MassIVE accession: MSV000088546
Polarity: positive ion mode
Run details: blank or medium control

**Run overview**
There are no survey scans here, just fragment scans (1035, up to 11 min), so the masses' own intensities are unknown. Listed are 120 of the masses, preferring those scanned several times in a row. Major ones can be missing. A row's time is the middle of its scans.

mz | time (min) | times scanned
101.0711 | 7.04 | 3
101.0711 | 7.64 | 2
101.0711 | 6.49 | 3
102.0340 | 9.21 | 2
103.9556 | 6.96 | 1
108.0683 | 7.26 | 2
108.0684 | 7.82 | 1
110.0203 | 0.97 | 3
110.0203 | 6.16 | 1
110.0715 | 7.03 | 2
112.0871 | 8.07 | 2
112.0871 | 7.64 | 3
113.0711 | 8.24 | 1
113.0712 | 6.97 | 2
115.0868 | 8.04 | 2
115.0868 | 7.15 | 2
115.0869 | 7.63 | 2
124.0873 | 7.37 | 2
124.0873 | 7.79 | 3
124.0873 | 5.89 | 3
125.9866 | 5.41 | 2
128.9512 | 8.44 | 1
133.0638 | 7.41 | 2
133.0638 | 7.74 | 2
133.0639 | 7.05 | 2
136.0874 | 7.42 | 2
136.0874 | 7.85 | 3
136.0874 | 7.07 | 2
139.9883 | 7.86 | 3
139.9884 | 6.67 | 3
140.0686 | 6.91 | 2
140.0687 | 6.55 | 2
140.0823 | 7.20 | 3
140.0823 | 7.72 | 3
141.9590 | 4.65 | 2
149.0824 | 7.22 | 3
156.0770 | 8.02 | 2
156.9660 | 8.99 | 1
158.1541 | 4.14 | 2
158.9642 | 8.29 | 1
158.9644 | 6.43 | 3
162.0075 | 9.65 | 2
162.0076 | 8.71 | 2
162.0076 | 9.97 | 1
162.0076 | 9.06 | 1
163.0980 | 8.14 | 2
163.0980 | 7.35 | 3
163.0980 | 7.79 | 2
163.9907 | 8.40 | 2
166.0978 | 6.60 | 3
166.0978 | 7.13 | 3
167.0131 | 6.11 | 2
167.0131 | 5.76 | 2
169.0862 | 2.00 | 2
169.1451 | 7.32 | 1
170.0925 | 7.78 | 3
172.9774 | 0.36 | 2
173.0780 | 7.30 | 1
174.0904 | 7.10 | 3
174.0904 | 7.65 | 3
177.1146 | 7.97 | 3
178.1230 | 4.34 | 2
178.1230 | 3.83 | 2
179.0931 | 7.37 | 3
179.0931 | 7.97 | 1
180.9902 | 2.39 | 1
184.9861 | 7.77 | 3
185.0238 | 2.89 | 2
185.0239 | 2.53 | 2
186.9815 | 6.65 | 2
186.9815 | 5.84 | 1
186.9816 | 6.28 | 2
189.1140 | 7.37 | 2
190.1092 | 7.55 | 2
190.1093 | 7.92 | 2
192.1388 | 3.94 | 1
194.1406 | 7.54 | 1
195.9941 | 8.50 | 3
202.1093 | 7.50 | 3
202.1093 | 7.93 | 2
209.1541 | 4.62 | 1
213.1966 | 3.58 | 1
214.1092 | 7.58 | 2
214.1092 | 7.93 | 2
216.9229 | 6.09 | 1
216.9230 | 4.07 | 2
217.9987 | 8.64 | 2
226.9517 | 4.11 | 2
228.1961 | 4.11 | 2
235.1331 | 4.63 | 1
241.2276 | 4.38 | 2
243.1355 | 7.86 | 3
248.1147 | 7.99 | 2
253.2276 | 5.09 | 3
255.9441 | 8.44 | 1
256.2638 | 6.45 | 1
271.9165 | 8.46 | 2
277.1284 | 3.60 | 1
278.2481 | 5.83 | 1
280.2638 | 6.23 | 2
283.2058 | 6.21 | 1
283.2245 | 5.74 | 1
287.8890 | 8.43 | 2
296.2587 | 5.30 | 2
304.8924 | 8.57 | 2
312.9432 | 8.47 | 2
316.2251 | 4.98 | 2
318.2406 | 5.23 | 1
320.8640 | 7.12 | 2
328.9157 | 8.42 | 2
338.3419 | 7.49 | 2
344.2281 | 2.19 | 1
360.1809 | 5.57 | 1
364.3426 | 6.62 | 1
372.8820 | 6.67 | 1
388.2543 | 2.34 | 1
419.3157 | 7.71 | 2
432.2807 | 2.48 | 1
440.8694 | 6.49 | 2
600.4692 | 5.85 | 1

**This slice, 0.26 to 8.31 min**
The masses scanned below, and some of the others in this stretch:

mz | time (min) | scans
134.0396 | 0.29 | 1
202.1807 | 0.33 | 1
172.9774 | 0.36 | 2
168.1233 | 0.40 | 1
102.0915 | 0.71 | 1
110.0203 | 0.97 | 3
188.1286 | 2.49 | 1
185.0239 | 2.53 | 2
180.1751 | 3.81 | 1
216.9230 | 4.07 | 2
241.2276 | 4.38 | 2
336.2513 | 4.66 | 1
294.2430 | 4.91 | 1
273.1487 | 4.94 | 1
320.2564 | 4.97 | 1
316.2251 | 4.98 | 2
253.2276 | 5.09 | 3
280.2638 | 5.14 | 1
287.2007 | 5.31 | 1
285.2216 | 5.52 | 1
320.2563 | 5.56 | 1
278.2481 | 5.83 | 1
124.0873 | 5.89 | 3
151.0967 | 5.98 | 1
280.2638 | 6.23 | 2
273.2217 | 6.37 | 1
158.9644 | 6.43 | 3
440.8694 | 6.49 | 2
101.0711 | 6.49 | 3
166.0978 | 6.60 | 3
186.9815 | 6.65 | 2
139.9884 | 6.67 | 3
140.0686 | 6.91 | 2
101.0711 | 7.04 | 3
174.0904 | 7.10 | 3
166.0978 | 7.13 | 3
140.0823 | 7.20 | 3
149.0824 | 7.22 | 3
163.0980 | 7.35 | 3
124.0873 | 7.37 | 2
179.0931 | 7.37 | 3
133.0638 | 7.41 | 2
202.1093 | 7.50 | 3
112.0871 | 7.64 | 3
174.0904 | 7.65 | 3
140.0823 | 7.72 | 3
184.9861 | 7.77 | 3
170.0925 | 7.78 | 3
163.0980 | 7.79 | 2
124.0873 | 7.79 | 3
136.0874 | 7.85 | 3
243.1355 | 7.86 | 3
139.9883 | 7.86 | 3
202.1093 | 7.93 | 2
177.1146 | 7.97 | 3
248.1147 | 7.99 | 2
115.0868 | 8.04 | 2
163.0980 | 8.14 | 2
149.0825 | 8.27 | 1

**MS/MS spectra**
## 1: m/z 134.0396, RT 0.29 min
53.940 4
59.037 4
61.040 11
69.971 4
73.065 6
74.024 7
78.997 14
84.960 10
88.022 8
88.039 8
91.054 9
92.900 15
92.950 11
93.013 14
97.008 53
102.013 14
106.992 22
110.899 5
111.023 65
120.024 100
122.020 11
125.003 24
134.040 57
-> Losses from the precursor: CH4O to 102.013. Fragments with one fitting formula: 73.065 C4H9O+.

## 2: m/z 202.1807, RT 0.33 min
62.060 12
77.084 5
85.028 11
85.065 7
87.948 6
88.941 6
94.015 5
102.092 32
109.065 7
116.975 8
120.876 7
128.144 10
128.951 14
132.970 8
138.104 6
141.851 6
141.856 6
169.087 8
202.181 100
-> Tentatively 4-Hydroxy-1-(2-hydroxyethyl)-2,2,6,6-tetramethylpiperidine, CC1(C)CC(O)CC(C)(C)N1CCO (C11H23NO2, [M+H]+). This scan alone may not settle the call.
Peak formulas, by exact mass: 62.060 = C2H8NO+ loss of C9H16O | 85.028 = C4H5O2+ | 85.065 = C5H9O+ loss of C6H15NO | 102.092 = C5H12NO+ loss of C6H12O | 109.065 = C7H9O+ | 128.144 = C8H18N+ loss of C3H6O2 | 202.181 = C11H24NO2+ (precursor)
Candidates for C11H23NO2 [M+H]+, with the chance of each: 4-Hydroxy-1-(2-hydroxyethyl)-2,2,6,6-tetramethylpiperidine, CC1(C)CC(O)CC(C)(C)N1CCO, p=0.56 | 1-hydroxy-2,2,6-trimethyl-6-propylpiperidin-4-ol, CCCC1(C)CC(O)CC(C)(C)N1O, p=0.06 | 1-(2-hydroxyethyl)-2,2,5,5-tetramethylpiperidin-4-ol, CC1(C)CN(CCO)C(C)(C)CC1O, p=0.05 | 2,2-diethyl-1-hydroxy-6,6-dimethylpiperidin-4-ol, CCC1(CC)CC(O)CC(C)(C)N1O, p=0.03 | none of these, p=0.30

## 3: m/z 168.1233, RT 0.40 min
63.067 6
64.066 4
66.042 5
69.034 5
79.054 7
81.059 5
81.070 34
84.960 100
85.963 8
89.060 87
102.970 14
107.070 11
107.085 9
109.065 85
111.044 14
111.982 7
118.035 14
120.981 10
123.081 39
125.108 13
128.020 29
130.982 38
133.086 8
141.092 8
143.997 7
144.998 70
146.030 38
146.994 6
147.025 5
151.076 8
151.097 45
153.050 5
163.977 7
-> The ion is C6H18NO4+. This ion alone may not settle the call. Much of the strong signal is not assigned to this ion.

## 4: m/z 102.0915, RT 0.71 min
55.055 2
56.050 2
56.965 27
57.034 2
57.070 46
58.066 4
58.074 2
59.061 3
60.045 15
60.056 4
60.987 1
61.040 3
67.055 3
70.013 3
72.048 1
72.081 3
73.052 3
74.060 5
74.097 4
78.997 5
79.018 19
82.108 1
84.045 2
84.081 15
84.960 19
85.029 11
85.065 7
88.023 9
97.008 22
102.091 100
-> The ion is C5H12NO+.

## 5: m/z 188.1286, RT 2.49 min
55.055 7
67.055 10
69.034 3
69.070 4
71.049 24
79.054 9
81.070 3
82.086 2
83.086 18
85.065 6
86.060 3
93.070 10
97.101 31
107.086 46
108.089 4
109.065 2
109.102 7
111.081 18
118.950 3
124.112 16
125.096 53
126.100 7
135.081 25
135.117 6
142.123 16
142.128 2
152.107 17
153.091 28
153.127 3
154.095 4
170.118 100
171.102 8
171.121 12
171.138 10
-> Tentatively 9-amino-9-oxononanoic acid, NC(=O)CCCCCCCC(=O)O (C9H17NO3, [M+H]+).
Peak formulas, by exact mass: 55.055 = C4H7+ loss of C5H11NO3 | 67.055 = C5H7+ loss of C4H11NO3 | 69.070 = C5H9+ loss of C4H9NO3 | 71.049 = C4H7O+ loss of C5H11NO2 | 79.054 = C6H7+ | 83.086 = C6H11+ loss of C3H7NO3 | 85.065 = C5H9O+ loss of C4H9NO2 | 93.070 = C7H9+ | 97.101 = C7H13+ loss of C2H5NO3 | 107.086 = C8H11+ | 109.102 = C8H13+ loss of CH5NO3 | 111.081 = C7H11O+ loss of C2H7NO2 | 124.112 = C8H14N+ loss of CH2O2 + H2O | 125.096 = C8H13O+ loss of CH5NO2 | 135.081 = C9H11O+ loss of 2 H2O + NH3 | 142.123 = C8H16NO+ loss of CH2O2 | 152.107 = C9H14NO+ loss of 2 H2O | 153.091 = C9H13O2+ loss of H2O + NH3 | 170.118 = C9H16NO2+ loss of H2O | 171.102 = C9H15O3+ loss of NH3
Candidates for C9H17NO3 [M+H]+, with the chance of each: 9-amino-9-oxononanoic acid, NC(=O)CCCCCCCC(=O)O, p=0.51 | 8-amino-7-oxononanoic acid, CC(N)C(=O)CCCCCC(=O)O, p=0.07 | 8-amino-2-methyl-8-oxooctanoic acid, CC(CCCCCC(N)=O)C(=O)O, p=0.05 | none of these, p=0.37

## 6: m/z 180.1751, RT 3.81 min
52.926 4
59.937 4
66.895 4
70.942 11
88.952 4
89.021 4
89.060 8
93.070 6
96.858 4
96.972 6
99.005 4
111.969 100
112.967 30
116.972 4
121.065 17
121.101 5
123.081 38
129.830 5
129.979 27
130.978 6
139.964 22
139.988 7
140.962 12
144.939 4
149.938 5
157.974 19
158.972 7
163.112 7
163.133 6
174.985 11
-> Fragments with one fitting formula: 93.070 C7H9+.

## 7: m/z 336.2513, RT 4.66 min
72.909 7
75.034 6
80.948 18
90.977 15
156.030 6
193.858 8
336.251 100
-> Tentative composition C18H35NNaO3+. This ion alone may not settle the call.

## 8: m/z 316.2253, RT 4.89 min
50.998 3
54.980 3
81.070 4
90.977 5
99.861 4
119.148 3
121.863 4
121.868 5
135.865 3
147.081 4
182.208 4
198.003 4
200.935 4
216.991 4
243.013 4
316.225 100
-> Tentative composition C18H31NNaO2+. This ion alone may not settle the call.

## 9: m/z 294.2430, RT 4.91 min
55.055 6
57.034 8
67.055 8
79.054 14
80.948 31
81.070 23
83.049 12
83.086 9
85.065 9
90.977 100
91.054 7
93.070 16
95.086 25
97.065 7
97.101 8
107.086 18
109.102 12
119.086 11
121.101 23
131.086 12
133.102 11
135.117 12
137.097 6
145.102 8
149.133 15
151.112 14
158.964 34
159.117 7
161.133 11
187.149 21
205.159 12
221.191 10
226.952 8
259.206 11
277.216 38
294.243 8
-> Tentative composition C18H32NO2+.
Peak formulas, by exact mass: 55.055 = C4H7+ | 57.034 = C3H5O+ | 67.055 = C5H7+ | 79.054 = C6H7+ | 81.070 = C6H9+ | 83.049 = C5H7O+ | 83.086 = C6H11+ | 85.065 = C5H9O+ | 91.054 = C7H7+ | 93.070 = C7H9+ | 95.086 = C7H11+ loss of C11H21NO2 | 97.065 = C6H9O+ loss of C12H23NO | 97.101 = C7H13+ loss of C11H19NO2 | 107.086 = C8H11+ loss of C10H21NO2 | 109.102 = C8H13+ loss of C10H19NO2 | 119.086 = C9H11+ loss of C9H21NO2 | 121.101 = C9H13+ loss of C9H19NO2 | 131.086 = C10H11+ | 133.102 = C10H13+ loss of C8H19NO2 | 135.117 = C10H15+ loss of C8H17NO2 | 137.097 = C9H13O+ loss of C9H19NO | 145.102 = C11H13+ | 149.133 = C11H17+ loss of C7H15NO2 | 151.112 = C10H15O+ loss of C8H17NO | 159.117 = C12H15+ | 161.133 = C12H17+ loss of C6H15NO2 | 205.159 = C14H21O+ loss of C4H11NO | 221.191 = C15H25O+ loss of C3H7NO | 259.206 = C18H27O+ loss of H2O + NH3 | 277.216 = C18H29O2+ loss of NH3 | 294.243 = C18H32NO2+ (precursor)

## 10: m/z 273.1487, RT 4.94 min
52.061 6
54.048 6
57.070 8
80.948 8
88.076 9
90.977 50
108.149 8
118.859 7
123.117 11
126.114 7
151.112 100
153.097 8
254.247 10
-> Likely formula C17H20O3 ([M+H]+, ion C17H21O3+).
Peak formulas, by exact mass: 57.070 = C4H9+ | 123.117 = C9H15+ loss of C8H6O3 | 151.112 = C10H15O+ loss of C7H6O2

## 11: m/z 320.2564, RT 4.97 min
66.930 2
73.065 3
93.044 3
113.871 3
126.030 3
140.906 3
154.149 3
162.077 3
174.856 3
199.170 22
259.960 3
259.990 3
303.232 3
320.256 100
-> Fragments with one fitting formula: 162.077 C6H12NO4+, 93.044 C5H5N2+, 73.065 C4H9O+.

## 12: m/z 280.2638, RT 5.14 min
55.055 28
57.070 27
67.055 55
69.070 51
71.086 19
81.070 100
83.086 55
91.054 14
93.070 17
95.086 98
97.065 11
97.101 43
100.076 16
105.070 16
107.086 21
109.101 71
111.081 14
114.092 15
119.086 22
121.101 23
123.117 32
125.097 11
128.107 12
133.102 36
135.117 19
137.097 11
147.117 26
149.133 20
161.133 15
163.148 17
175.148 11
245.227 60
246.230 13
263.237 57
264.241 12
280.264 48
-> The ion is C18H34NO+. Class: Fatty Acyls.
Peak formulas, by exact mass: 55.055 = C4H7+ | 57.070 = C4H9+ | 67.055 = C5H7+ | 69.070 = C5H9+ | 71.086 = C5H11+ | 81.070 = C6H9+ loss of C12H25NO | 83.086 = C6H11+ loss of C12H23NO | 91.054 = C7H7+ | 93.070 = C7H9+ loss of C11H25NO | 95.086 = C7H11+ loss of C11H23NO | 97.065 = C6H9O+ loss of C12H25N | 97.101 = C7H13+ loss of C11H21NO | 100.076 = C5H10NO+ loss of C13H24 | 105.070 = C8H9+ | 107.086 = C8H11+ loss of C10H23NO | 109.101 = C8H13+ loss of C10H21NO | 111.081 = C7H11O+ loss of C11H23N | 114.092 = C6H12NO+ loss of C12H22 | 119.086 = C9H11+ | 121.101 = C9H13+ loss of C9H21NO | 123.117 = C9H15+ loss of C9H19NO | 125.097 = C8H13O+ loss of C10H21N | 128.107 = C7H14NO+ loss of C11H20 | 133.102 = C10H13+ | 135.117 = C10H15+ loss of C8H19NO | 137.097 = C9H13O+ loss of C9H21N | 147.117 = C11H15+ | 149.133 = C11H17+ loss of C7H17NO | 163.148 = C12H19+ loss of C6H15NO | 245.227 = C18H29+ loss of H2O + NH3 | 263.237 = C18H31O+ loss of NH3 | 280.264 = C18H34NO+ (precursor)

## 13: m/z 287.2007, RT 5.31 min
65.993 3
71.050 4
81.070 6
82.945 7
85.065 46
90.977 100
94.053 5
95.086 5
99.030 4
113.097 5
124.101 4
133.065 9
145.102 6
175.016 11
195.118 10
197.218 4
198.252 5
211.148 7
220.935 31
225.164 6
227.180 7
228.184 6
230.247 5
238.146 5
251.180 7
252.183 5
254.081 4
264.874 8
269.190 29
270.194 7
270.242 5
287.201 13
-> Tentative composition C19H27O2+. Much of the strong signal is not assigned to this ion.

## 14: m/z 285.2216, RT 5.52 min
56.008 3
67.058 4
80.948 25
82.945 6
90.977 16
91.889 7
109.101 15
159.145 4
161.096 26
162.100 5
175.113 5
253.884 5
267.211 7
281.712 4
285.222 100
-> Tentative composition C20H29O+. This scan alone may not settle the call.

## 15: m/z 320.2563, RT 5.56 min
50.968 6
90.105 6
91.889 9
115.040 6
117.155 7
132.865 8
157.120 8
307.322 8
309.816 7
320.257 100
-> The ion is C18H35NNaO2+. This ion alone may not settle the call.

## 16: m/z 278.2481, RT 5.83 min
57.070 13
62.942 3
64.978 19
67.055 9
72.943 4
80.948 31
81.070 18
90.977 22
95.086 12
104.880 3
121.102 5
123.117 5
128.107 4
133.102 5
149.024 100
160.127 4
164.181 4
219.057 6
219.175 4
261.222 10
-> Tentative composition C18H32NO+. The call may need more than this one scan. Much of the strong signal is not assigned to this ion.

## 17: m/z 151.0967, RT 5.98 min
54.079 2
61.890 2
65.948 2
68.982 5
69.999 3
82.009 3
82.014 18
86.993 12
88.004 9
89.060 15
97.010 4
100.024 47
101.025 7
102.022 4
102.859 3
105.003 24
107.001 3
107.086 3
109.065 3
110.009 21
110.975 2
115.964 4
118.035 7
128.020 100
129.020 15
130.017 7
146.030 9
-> The ion is C6H15O4+. Much of the strong signal is not assigned to this ion.

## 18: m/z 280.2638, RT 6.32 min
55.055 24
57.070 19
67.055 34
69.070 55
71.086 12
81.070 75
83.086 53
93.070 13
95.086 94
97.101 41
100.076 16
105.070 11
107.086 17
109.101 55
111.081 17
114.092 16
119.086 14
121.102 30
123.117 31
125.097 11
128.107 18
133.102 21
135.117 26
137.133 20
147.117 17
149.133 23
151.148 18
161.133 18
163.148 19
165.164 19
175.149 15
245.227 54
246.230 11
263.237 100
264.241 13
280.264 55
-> A weak lead: FA 18:2 amide, C18H33NO, [M+H]+.
Peak formulas, by exact mass: 55.055 = C4H7+ | 57.070 = C4H9+ | 67.055 = C5H7+ | 69.070 = C5H9+ | 71.086 = C5H11+ | 81.070 = C6H9+ loss of C12H25NO | 83.086 = C6H11+ loss of C12H23NO | 93.070 = C7H9+ loss of C11H25NO | 95.086 = C7H11+ loss of C11H23NO | 97.101 = C7H13+ loss of C11H21NO | 100.076 = C5H10NO+ loss of C13H24 | 105.070 = C8H9+ | 107.086 = C8H11+ loss of C10H23NO | 109.101 = C8H13+ loss of C10H21NO | 111.081 = C7H11O+ loss of C11H23N | 114.092 = C6H12NO+ loss of C12H22 | 119.086 = C9H11+ | 121.102 = C9H13+ loss of C9H21NO | 123.117 = C9H15+ loss of C9H19NO | 125.097 = C8H13O+ loss of C10H21N | 128.107 = C7H14NO+ loss of C11H20 | 133.102 = C10H13+ | 135.117 = C10H15+ loss of C8H19NO | 137.133 = C10H17+ loss of C8H17NO | 147.117 = C11H15+ | 149.133 = C11H17+ loss of C7H17NO | 151.148 = C11H19+ loss of C7H15NO | 163.148 = C12H19+ loss of C6H15NO | 165.164 = C12H21+ loss of C6H13NO | 245.227 = C18H29+ loss of H2O + NH3 | 263.237 = C18H31O+ loss of NH3 | 280.264 = C18H34NO+ (precursor)

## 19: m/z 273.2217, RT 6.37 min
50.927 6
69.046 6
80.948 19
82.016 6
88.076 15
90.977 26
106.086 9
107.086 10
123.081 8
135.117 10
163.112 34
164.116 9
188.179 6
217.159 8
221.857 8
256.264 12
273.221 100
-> Tentative composition C19H29O+.

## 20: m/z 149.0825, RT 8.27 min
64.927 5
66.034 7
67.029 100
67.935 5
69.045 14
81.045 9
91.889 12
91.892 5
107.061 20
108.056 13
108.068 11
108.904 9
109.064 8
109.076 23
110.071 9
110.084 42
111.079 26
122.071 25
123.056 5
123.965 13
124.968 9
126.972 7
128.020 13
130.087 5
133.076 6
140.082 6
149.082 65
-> Likely formula C7H8N4 ([M+H]+, ion C7H9N4+).
Peak formulas, by exact mass: 66.034 = C4H4N+ loss of C3H5N3 | 67.029 = C3H3N2+ loss of C4H6N2 | 69.045 = C3H5N2+ loss of C4H4N2 | 81.045 = C4H5N2+ loss of C3H4N2 | 107.061 = C6H7N2+ loss of CH2N2 | 108.056 = C5H6N3+ loss of C2H3N | 108.068 = C6H8N2+• | 109.076 = C6H9N2+ loss of CN2 | 110.071 = C5H8N3+ loss of C2HN | 122.071 = C6H8N3+ loss of HCN | 149.082 = C7H9N4+ (precursor)
Candidates for C7H8N4 [M+H]+, with the chance of each: (2,6-dimethylpyrimidin-4-yl)cyanamide, Cc1cc(NC#N)nc(C)n1, p=0.40 | (4,6-Dimethylpyrimidin-2-yl)cyanamide, Cc1cc(C)nc(NC#N)n1, p=0.14 | 5,7-dimethyl-[1,2,4]triazolo[1,5-a]pyrimidine, Cc1cc(C)n2ncnc2n1, p=0.10 | none of these, p=0.36

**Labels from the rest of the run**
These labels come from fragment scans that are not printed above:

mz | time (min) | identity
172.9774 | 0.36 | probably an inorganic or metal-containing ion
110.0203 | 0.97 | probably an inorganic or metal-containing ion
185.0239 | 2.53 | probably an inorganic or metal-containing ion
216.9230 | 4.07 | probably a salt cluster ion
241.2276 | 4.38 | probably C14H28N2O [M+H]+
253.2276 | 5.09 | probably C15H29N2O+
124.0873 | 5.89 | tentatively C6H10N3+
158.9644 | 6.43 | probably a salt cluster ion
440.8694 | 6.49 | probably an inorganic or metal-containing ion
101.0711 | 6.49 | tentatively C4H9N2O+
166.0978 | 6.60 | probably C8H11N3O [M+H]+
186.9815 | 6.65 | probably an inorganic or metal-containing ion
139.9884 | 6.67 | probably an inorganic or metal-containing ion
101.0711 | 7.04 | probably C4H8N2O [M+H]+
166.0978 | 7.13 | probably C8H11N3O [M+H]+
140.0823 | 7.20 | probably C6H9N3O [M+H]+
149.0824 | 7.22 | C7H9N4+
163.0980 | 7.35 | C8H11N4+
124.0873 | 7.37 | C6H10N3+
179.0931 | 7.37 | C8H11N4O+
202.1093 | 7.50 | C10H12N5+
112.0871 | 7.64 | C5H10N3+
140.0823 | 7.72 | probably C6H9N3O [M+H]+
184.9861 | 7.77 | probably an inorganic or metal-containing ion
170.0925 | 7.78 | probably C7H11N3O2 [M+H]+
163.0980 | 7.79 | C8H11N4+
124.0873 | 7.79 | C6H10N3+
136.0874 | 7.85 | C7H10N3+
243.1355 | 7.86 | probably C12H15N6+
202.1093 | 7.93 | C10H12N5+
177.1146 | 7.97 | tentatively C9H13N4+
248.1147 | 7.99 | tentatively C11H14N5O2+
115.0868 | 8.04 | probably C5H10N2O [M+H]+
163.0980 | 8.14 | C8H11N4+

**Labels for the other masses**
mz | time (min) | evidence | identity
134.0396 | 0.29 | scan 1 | unassigned
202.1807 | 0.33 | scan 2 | tentatively 4-Hydroxy-1-(2-hydroxyethyl)-2,2,6,6-tetramethylpiperidine, C11H23NO2 [M+H]+, usually a lab contaminant
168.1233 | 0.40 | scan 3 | probably C6H18NO4+ (the spectrum may be mixed)
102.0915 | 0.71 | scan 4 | probably C5H12NO+
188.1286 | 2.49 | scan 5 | tentatively 9-amino-9-oxononanoic acid, C9H17NO3 [M+H]+
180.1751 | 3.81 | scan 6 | unassigned
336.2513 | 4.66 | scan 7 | tentatively C18H35NNaO3+
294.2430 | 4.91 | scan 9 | tentatively C18H32NO2+
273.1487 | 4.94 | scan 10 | probably C17H20O3 [M+H]+
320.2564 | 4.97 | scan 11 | unassigned
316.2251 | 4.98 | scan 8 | tentatively C18H31NNaO2+
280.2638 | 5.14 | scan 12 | C18H34NO+
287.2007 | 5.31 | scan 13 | tentatively C19H27O2+ (the spectrum may be mixed)
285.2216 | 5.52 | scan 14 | tentatively C20H29O+
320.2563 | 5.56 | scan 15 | probably C18H35NNaO2+
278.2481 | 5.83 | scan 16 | tentatively C18H32NO+ (the spectrum may be mixed)
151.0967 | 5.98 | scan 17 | probably C6H15O4+ (the spectrum may be mixed)
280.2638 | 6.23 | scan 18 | tentatively FA 18:2 amide, C18H33NO [M+H]+
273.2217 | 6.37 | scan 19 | tentatively C19H29O+
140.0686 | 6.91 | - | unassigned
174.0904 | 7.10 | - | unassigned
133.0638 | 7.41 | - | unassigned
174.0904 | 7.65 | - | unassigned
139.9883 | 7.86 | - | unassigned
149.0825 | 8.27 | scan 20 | probably C7H8N4 [M+H]+